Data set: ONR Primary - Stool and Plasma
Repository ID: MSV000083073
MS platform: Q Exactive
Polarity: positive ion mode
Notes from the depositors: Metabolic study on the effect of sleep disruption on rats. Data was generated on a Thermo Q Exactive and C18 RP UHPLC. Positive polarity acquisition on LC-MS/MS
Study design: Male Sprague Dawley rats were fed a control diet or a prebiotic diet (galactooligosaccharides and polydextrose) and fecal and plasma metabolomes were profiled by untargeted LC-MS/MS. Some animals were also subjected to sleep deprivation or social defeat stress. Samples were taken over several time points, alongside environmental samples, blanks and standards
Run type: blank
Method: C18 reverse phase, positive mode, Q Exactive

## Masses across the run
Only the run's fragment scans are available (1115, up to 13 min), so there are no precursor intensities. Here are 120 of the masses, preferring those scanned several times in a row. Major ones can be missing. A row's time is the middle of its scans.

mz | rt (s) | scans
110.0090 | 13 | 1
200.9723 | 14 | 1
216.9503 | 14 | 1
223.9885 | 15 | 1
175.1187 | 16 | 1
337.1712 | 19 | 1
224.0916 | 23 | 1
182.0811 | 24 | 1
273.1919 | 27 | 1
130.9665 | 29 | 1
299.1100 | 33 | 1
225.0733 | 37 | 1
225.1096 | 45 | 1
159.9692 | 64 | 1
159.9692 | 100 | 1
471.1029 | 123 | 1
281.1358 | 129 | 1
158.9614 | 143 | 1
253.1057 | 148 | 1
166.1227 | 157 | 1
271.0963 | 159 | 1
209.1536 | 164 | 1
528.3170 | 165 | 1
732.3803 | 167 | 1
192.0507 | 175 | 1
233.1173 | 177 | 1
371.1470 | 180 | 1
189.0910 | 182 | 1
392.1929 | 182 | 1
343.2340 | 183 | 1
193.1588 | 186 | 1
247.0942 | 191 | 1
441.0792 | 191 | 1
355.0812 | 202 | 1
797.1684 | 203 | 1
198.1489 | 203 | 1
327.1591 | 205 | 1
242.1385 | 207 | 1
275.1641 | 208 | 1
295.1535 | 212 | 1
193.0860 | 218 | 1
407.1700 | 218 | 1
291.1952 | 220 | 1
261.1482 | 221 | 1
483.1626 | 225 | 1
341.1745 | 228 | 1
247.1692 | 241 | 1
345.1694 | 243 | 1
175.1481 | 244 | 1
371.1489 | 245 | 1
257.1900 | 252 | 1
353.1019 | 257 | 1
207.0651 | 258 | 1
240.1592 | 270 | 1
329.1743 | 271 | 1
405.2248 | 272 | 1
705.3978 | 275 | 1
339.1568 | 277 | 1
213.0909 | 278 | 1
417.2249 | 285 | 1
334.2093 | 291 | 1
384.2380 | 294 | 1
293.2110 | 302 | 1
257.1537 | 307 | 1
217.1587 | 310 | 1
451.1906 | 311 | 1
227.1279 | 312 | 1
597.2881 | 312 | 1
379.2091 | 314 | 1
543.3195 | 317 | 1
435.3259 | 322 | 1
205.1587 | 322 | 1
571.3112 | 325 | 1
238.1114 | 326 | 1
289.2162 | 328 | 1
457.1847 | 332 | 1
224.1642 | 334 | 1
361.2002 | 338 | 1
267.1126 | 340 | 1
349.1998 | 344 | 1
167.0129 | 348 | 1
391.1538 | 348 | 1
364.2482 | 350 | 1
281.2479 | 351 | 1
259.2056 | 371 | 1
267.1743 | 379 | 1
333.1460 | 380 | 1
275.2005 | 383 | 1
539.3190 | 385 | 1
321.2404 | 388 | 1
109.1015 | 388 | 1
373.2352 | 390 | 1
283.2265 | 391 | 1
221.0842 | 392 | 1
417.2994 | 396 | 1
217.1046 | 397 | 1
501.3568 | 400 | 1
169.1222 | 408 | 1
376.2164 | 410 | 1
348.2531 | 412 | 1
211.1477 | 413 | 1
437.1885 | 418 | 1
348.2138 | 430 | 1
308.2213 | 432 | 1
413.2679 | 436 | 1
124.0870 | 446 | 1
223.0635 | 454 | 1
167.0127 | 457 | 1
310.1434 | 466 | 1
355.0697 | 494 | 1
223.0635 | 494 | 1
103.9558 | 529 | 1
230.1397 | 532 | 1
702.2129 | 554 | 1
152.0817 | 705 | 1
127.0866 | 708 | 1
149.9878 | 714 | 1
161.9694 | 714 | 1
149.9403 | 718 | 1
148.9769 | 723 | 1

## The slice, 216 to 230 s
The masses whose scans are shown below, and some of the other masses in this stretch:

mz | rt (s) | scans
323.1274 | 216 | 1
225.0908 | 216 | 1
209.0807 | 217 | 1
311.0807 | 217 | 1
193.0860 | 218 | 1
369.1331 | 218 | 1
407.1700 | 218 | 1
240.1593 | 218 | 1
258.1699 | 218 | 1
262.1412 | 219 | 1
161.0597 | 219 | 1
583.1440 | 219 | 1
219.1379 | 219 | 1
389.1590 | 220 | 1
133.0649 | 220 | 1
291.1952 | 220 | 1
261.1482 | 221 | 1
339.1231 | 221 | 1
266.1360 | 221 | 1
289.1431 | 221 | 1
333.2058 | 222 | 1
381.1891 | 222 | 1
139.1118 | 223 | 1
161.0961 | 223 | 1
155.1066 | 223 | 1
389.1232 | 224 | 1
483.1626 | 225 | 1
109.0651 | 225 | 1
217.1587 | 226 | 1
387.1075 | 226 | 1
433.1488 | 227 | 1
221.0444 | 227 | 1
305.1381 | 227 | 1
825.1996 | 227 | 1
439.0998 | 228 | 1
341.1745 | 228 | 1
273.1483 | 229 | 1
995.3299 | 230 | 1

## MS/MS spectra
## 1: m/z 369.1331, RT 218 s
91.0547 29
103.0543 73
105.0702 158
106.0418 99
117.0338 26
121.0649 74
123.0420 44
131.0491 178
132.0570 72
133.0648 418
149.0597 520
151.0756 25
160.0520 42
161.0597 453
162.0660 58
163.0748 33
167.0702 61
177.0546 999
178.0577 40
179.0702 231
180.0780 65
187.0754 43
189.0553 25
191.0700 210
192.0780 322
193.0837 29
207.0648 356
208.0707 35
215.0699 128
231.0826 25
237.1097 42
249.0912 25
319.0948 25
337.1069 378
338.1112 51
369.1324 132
Composition C21H21O6+; not identified further.
Assigned peaks: m/z 369.1324 C21H21O6+ (precursor); m/z 337.1069 C20H17O5+ (loss of CH4O); m/z 215.0699 C13H11O3+; m/z 207.0648 C11H11O4+; m/z 192.0780 C11H12O3+•; m/z 191.0700 C11H11O3+; m/z 187.0754 C12H11O2+; m/z 179.0702 C10H11O3+; m/z 177.0546 C10H9O3+; m/z 167.0702 C9H11O3+; m/z 161.0597 C10H9O2+; m/z 149.0597 C9H9O2+; m/z 133.0648 C9H9O+; m/z 131.0491 C9H7O+; m/z 121.0649 C8H9O+; m/z 105.0702 C8H9+; m/z 103.0543 C8H7+

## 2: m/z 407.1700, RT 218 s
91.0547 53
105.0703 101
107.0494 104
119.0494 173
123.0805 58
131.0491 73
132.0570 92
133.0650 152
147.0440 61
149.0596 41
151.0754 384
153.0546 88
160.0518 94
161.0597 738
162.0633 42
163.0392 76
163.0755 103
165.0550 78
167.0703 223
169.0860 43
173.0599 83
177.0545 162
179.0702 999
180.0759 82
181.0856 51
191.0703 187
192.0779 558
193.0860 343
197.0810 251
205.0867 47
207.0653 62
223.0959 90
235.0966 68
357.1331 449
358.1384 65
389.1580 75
C21H27O8+; most likely C21H26O8 as [M+H]+. No structure assigned.
Assigned peaks: m/z 357.1331 C20H21O6+; m/z 235.0966 C13H15O4+; m/z 207.0653 C11H11O4+; m/z 205.0867 C12H13O3+; m/z 197.0810 C10H13O4+; m/z 193.0860 C11H13O3+; m/z 192.0779 C11H12O3+•; m/z 191.0703 C11H11O3+; m/z 181.0856 C10H13O3+; m/z 179.0702 C10H11O3+; m/z 177.0545 C10H9O3+; m/z 173.0599 C11H9O2+; m/z 169.0860 C9H13O3+; m/z 167.0703 C9H11O3+; m/z 165.0550 C9H9O3+; m/z 163.0755 C10H11O2+; m/z 163.0392 C9H7O3+; m/z 161.0597 C10H9O2+; m/z 153.0546 C8H9O3+; m/z 151.0754 C9H11O2+; m/z 149.0596 C9H9O2+; m/z 147.0440 C9H7O2+; m/z 133.0650 C9H9O+; m/z 131.0491 C9H7O+; m/z 123.0805 C8H11O+; m/z 119.0494 C8H7O+; m/z 107.0494 C7H7O+; m/z 105.0703 C8H9+; m/z 91.0547 C7H7+
Candidates for C21H26O8 [M+H]+, with the chance of each: 0.06 COc1cc(C(O)C(CO)Oc2c(OC)cc(C=CCO)cc2OC)ccc1O; 0.05 COc1cc(C2Oc3cc(CCCO)cc(OC)c3OC2CO)cc(OC)c1O (in silico); 0.89 other

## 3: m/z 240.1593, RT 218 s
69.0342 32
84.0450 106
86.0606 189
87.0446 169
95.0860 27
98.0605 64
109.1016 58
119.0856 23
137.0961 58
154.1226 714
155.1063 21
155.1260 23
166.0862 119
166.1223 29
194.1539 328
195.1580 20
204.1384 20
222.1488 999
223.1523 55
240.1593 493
C13H22NO3+; most likely C13H21NO3 as [M+H]+. No structure assigned.
Assigned peaks: m/z 240.1593 C13H22NO3+ (precursor); m/z 222.1488 C13H20NO2+ (loss of H2O); m/z 194.1539 C12H20NO+ (loss of CH2O2); m/z 166.0862 C9H12NO2+ (loss of C4H10O); m/z 154.1226 C9H16NO+ (loss of C4H6O2); m/z 137.0961 C9H13O+; m/z 109.1016 C8H13+; m/z 98.0605 C5H8NO+; m/z 87.0446 C4H7O2+; m/z 86.0606 C4H8NO+; m/z 84.0450 C4H6NO+

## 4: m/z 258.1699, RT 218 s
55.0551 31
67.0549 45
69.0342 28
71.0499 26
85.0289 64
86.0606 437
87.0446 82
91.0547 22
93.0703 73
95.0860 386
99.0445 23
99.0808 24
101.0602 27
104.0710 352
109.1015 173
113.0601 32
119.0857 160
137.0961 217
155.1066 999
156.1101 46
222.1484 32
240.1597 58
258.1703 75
C13H24NO4+; most likely C13H23NO4 as [M+H]+. No structure assigned.
Assigned peaks: m/z 258.1703 C13H24NO4+ (precursor); m/z 240.1597 C13H22NO3+ (loss of H2O); m/z 155.1066 C9H15O2+; m/z 137.0961 C9H13O+; m/z 119.0857 C9H11+; m/z 109.1015 C8H13+; m/z 104.0710 C4H10NO2+; m/z 95.0860 C7H11+; m/z 93.0703 C7H9+; m/z 87.0446 C4H7O2+; m/z 86.0606 C4H8NO+; m/z 85.0289 C4H5O2+; m/z 67.0549 C5H7+

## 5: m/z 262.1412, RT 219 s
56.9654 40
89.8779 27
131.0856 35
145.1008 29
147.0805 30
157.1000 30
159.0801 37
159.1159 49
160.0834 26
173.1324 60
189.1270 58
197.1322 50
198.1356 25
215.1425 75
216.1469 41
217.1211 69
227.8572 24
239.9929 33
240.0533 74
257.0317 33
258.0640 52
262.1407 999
Comes out with scan 3, and the two masses fit one molecule, C13H21NO3, as [M+H]+ there and [M+Na]+ here. So this ion is probably C13H21NNaO3+.

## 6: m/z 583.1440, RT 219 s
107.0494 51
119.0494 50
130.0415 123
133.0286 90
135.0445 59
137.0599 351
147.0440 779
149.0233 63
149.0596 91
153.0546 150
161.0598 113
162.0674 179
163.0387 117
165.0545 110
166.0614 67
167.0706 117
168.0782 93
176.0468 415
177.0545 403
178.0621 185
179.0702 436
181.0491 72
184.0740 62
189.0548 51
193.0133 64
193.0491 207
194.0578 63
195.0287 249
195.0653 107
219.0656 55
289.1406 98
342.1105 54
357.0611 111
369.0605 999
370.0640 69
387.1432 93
Low-mass fragments fit 167.0706 C9H11O3+, 153.0546 C8H9O3+, 149.0233 C8H5O3+, 107.0494 C7H7O+.

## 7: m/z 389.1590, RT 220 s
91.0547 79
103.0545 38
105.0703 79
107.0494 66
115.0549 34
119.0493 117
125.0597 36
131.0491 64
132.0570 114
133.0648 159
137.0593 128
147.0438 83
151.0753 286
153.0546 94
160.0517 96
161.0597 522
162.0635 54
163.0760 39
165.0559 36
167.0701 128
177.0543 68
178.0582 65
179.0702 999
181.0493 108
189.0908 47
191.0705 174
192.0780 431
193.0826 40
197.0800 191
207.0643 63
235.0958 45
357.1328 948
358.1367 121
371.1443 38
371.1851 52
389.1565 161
Comes out with scan 2, and the two masses fit one molecule, C21H26O8, as [M+H]+ there and [M+H-H2O]+ here. So this ion is probably C21H25O7+.
Assigned peaks: m/z 389.1565 C21H25O7+ (precursor); m/z 192.0780 C11H12O3+•; m/z 191.0705 C11H11O3+; m/z 189.0908 C12H13O2+; m/z 181.0493 C9H9O4+; m/z 179.0702 C10H11O3+; m/z 177.0543 C10H9O3+; m/z 167.0701 C9H11O3+; m/z 161.0597 C10H9O2+; m/z 153.0546 C8H9O3+; m/z 151.0753 C9H11O2+; m/z 147.0438 C9H7O2+; m/z 137.0593 C8H9O2+; m/z 133.0648 C9H9O+; m/z 132.0570 C9H8O+•; m/z 131.0491 C9H7O+; m/z 119.0493 C8H7O+; m/z 107.0494 C7H7O+; m/z 105.0703 C8H9+; m/z 91.0547 C7H7+

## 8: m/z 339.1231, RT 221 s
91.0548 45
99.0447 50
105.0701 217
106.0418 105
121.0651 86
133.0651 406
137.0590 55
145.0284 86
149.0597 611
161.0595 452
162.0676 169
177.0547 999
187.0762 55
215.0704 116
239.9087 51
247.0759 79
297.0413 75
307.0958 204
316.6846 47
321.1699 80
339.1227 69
Composition C20H19O5+; not identified further.
Assigned peaks: m/z 339.1227 C20H19O5+ (precursor); m/z 247.0759 C17H11O2+ (loss of C3H8O3); m/z 215.0704 C13H11O3+; m/z 187.0762 C12H11O2+; m/z 177.0547 C10H9O3+; m/z 162.0676 C10H10O2+•; m/z 161.0595 C10H9O2+; m/z 149.0597 C9H9O2+; m/z 145.0284 C9H5O2+; m/z 137.0590 C8H9O2+; m/z 133.0651 C9H9O+; m/z 121.0651 C8H9O+; m/z 106.0418 C7H6O+•; m/z 105.0701 C8H9+; m/z 99.0447 C5H7O2+; m/z 91.0548 C7H7+

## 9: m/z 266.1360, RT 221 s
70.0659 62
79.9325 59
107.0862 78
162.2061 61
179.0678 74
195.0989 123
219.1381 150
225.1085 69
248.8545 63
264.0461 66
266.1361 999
Composition C12H21NNaO4+; not identified further. Another ion of the same compound would help confirm this.

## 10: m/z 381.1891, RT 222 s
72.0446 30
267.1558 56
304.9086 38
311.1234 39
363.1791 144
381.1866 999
Mass differences fit H2O to 363.1791. Low-mass fragments fit 72.0446 C3H6NO+. Candidate ion formulas, none certain: C19H24F3N4O+ 0.24.

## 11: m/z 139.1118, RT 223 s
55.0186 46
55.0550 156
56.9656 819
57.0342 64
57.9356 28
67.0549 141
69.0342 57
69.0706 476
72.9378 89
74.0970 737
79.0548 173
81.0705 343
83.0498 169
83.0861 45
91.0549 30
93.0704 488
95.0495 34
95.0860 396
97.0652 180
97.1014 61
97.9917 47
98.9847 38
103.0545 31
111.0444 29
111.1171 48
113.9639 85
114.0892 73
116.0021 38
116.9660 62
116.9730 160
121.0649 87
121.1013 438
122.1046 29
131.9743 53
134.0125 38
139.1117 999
Composition C9H15O+; not identified further.
Assigned peaks: m/z 139.1117 C9H15O+ (precursor); m/z 121.1013 C9H13+ (loss of H2O); m/z 111.1171 C8H15+ (loss of CO); m/z 97.1014 C7H13+ (loss of C2H2O); m/z 97.0652 C6H9O+ (loss of C3H6); m/z 95.0860 C7H11+ (loss of C2H4O); m/z 95.0495 C6H7O+ (loss of C3H8); m/z 93.0704 C7H9+ (loss of C2H6O); m/z 83.0861 C6H11+ (loss of C3H4O); m/z 83.0498 C5H7O+ (loss of C4H8); m/z 81.0705 C6H9+ (loss of C3H6O); m/z 79.0548 C6H7+ (loss of C3H8O); m/z 69.0706 C5H9+ (loss of C4H6O); m/z 69.0342 C4H5O+ (loss of C5H10); m/z 67.0549 C5H7+ (loss of C4H8O); m/z 57.0342 C3H5O+ (loss of C6H10); m/z 55.0550 C4H7+ (loss of C5H8O); m/z 55.0186 C3H3O+ (loss of C6H12)
Candidates, with the chance of each: 0.10 Trans,cis-2,6-Nonadienal, CCC=CCCC=CC=O as [M+H]+; 0.05 4-Hydroxynonenal, CCCCCC(O)C=CC=O as [M+H-H2O]+; 0.03 2-prop-2-enylcyclohexan-1-one, C=CCC1CCCCC1=O as [M+H]+; 0.82 other

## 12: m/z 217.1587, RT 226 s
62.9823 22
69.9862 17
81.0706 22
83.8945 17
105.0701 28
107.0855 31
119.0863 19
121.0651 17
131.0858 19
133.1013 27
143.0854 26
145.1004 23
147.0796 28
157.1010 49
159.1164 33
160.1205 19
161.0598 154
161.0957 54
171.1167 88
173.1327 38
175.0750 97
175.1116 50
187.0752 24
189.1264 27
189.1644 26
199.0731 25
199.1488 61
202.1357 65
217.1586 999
Composition C15H21O+; not identified further.
Assigned peaks: m/z 217.1586 C15H21O+ (precursor); m/z 202.1357 C14H18O+•; m/z 199.1488 C15H19+ (loss of H2O); m/z 189.1644 C14H21+ (loss of CO); m/z 175.1116 C12H15O+ (loss of C3H6); m/z 173.1327 C13H17+ (loss of C2H4O); m/z 171.1167 C13H15+ (loss of C2H6O); m/z 161.0957 C11H13O+ (loss of C4H8); m/z 159.1164 C12H15+ (loss of C3H6O); m/z 157.1010 C12H13+ (loss of C3H8O); m/z 143.0854 C11H11+ (loss of C4H10O); m/z 133.1013 C10H13+ (loss of C5H8O); m/z 131.0858 C10H11+ (loss of C5H10O); m/z 121.0651 C8H9O+ (loss of C7H12); m/z 119.0863 C9H11+ (loss of C6H10O); m/z 107.0855 C8H11+; m/z 105.0701 C8H9+; m/z 81.0706 C6H9+

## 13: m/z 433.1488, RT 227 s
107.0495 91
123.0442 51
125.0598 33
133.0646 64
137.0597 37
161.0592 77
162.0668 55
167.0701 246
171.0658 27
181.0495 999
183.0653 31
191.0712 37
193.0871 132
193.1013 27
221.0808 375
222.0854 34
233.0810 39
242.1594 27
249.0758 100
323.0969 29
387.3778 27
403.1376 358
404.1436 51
C22H25O9+; most likely C22H24O9 as [M+H]+. No structure assigned.
Assigned peaks: m/z 249.0758 C13H13O5+; m/z 221.0808 C12H13O4+; m/z 193.0871 C11H13O3+; m/z 181.0495 C9H9O4+; m/z 167.0701 C9H11O3+; m/z 161.0592 C10H9O2+; m/z 133.0646 C9H9O+; m/z 123.0442 C7H7O2+; m/z 107.0495 C7H7O+
Candidates for C22H24O9 [M+H]+, with the chance of each: 0.18 C=C(C(=O)c1cc(OC)c(O)c(OC)c1)C(CO)C(=O)c1cc(OC)c(O)c(OC)c1; 0.09 COc1cc(C2OC(=O)C3C(c4cc(OC)c(O)c(OC)c4)OCC23)cc(OC)c1O (in silico); 0.73 other

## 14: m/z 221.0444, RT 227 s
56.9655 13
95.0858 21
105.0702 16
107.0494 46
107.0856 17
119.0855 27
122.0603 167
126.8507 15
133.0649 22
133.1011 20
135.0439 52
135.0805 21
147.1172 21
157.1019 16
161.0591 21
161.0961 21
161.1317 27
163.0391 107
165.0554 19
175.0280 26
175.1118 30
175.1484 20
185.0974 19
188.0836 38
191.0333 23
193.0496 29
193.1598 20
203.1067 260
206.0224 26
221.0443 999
C11H9O5+; most likely C11H8O5 as [M+H]+. No structure assigned.

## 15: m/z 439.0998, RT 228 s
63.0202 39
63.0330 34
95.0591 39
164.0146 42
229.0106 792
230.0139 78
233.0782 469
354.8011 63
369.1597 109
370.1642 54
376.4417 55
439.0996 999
Composition C21H20NaO9+; not identified further.
Assigned peaks: m/z 439.0996 C21H20NaO9+ (precursor); m/z 233.0782 C11H14NaO4+; m/z 229.0106 C10H6NaO5+
Candidates for C21H20O9 [M+Na]+, with the chance of each: 0.12 Cleomiscosin C, COc1cc(C2Oc3c(OC)cc4ccc(=O)oc4c3OC2CO)cc(OC)c1O; 0.05 Aleuritin, COc1cc(C2Oc3c(OC)cc4oc(=O)ccc4c3OC2CO)cc(OC)c1O; 0.03 Clemiscosin D, COc1cc(C2Oc3c(c(OC)cc4ccc(=O)oc34)OC2CO)cc(OC)c1O; 0.80 other

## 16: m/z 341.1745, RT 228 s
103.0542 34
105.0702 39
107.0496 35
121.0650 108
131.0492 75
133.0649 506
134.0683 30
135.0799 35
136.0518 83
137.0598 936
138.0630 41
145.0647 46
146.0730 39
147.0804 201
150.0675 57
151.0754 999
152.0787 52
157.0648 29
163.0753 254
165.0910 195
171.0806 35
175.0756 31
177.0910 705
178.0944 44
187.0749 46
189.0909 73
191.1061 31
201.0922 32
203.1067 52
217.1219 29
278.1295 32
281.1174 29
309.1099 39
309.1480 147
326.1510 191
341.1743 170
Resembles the [M+H-2H2O]+ spectrum of Secoisolariciresinol (COc1cc(CC(CO)C(CO)Cc2ccc(O)c(OC)c2)ccc1O, m/z 327.1591); the precursor differs by +CH2. That gives C21H25O4+. Treat the relationship as a lead only.
Assigned peaks: m/z 341.1743 C21H25O4+ (precursor); m/z 217.1219 C14H17O2+; m/z 203.1067 C13H15O2+; m/z 201.0922 C13H13O2+; m/z 191.1061 C12H15O2+; m/z 189.0909 C12H13O2+; m/z 187.0749 C12H11O2+; m/z 177.0910 C11H13O2+; m/z 175.0756 C11H11O2+; m/z 171.0806 C12H11O+; m/z 165.0910 C10H13O2+; m/z 163.0753 C10H11O2+; m/z 157.0648 C11H9O+; m/z 151.0754 C9H11O2+; m/z 147.0804 C10H11O+; m/z 145.0647 C10H9O+; m/z 137.0598 C8H9O2+; m/z 135.0799 C9H11O+; m/z 133.0649 C9H9O+; m/z 131.0492 C9H7O+; m/z 121.0650 C8H9O+; m/z 107.0496 C7H7O+; m/z 105.0702 C8H9+; m/z 103.0542 C8H7+

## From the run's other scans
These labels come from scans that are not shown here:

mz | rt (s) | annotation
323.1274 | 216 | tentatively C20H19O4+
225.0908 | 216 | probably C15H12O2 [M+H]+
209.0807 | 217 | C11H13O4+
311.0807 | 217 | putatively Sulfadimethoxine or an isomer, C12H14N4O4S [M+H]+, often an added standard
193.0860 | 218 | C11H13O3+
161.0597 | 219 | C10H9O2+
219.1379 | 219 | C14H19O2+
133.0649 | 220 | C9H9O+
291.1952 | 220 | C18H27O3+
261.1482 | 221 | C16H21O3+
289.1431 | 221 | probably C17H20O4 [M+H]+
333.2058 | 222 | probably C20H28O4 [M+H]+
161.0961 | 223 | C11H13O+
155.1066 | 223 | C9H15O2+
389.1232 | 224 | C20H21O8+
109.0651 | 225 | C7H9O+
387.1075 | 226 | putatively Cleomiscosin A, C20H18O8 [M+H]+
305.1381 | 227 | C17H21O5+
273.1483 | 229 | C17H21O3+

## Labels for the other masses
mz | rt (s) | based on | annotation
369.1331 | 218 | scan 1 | C21H21O6+
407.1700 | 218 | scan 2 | probably C21H26O8 [M+H]+
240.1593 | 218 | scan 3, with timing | probably [M+H-H2O]+ of the molecule that gives 258.1699 (C13H23NO4)
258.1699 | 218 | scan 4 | probably C13H23NO4 [M+H]+
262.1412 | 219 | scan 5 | probably C13H21NNaO3+
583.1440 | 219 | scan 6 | unlabelled
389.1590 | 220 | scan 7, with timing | probably [M+H-H2O]+ of the molecule that gives 407.1700 (C21H26O8)
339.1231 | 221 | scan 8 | C20H19O5+
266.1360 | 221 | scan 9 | probably C12H21NNaO4+
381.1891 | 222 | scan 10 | unlabelled
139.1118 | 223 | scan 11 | C9H15O+
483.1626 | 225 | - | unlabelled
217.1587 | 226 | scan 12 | C15H21O+
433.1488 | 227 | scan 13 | probably C22H24O9 [M+H]+
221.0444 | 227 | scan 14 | probably C11H8O5 [M+H]+
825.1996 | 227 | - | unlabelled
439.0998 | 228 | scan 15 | C21H20NaO9+
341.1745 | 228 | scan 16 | C21H25O4+
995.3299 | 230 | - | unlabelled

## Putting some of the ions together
- At 218 s, 2 masses probably come from one molecule, C21H26O8: 407.1700 [M+H]+ and 389.1590 [M+H-H2O]+.
- At 218 s, 2 masses probably come from one molecule, C13H23NO4: 258.1699 [M+H]+ and 240.1593 [M+H-H2O]+.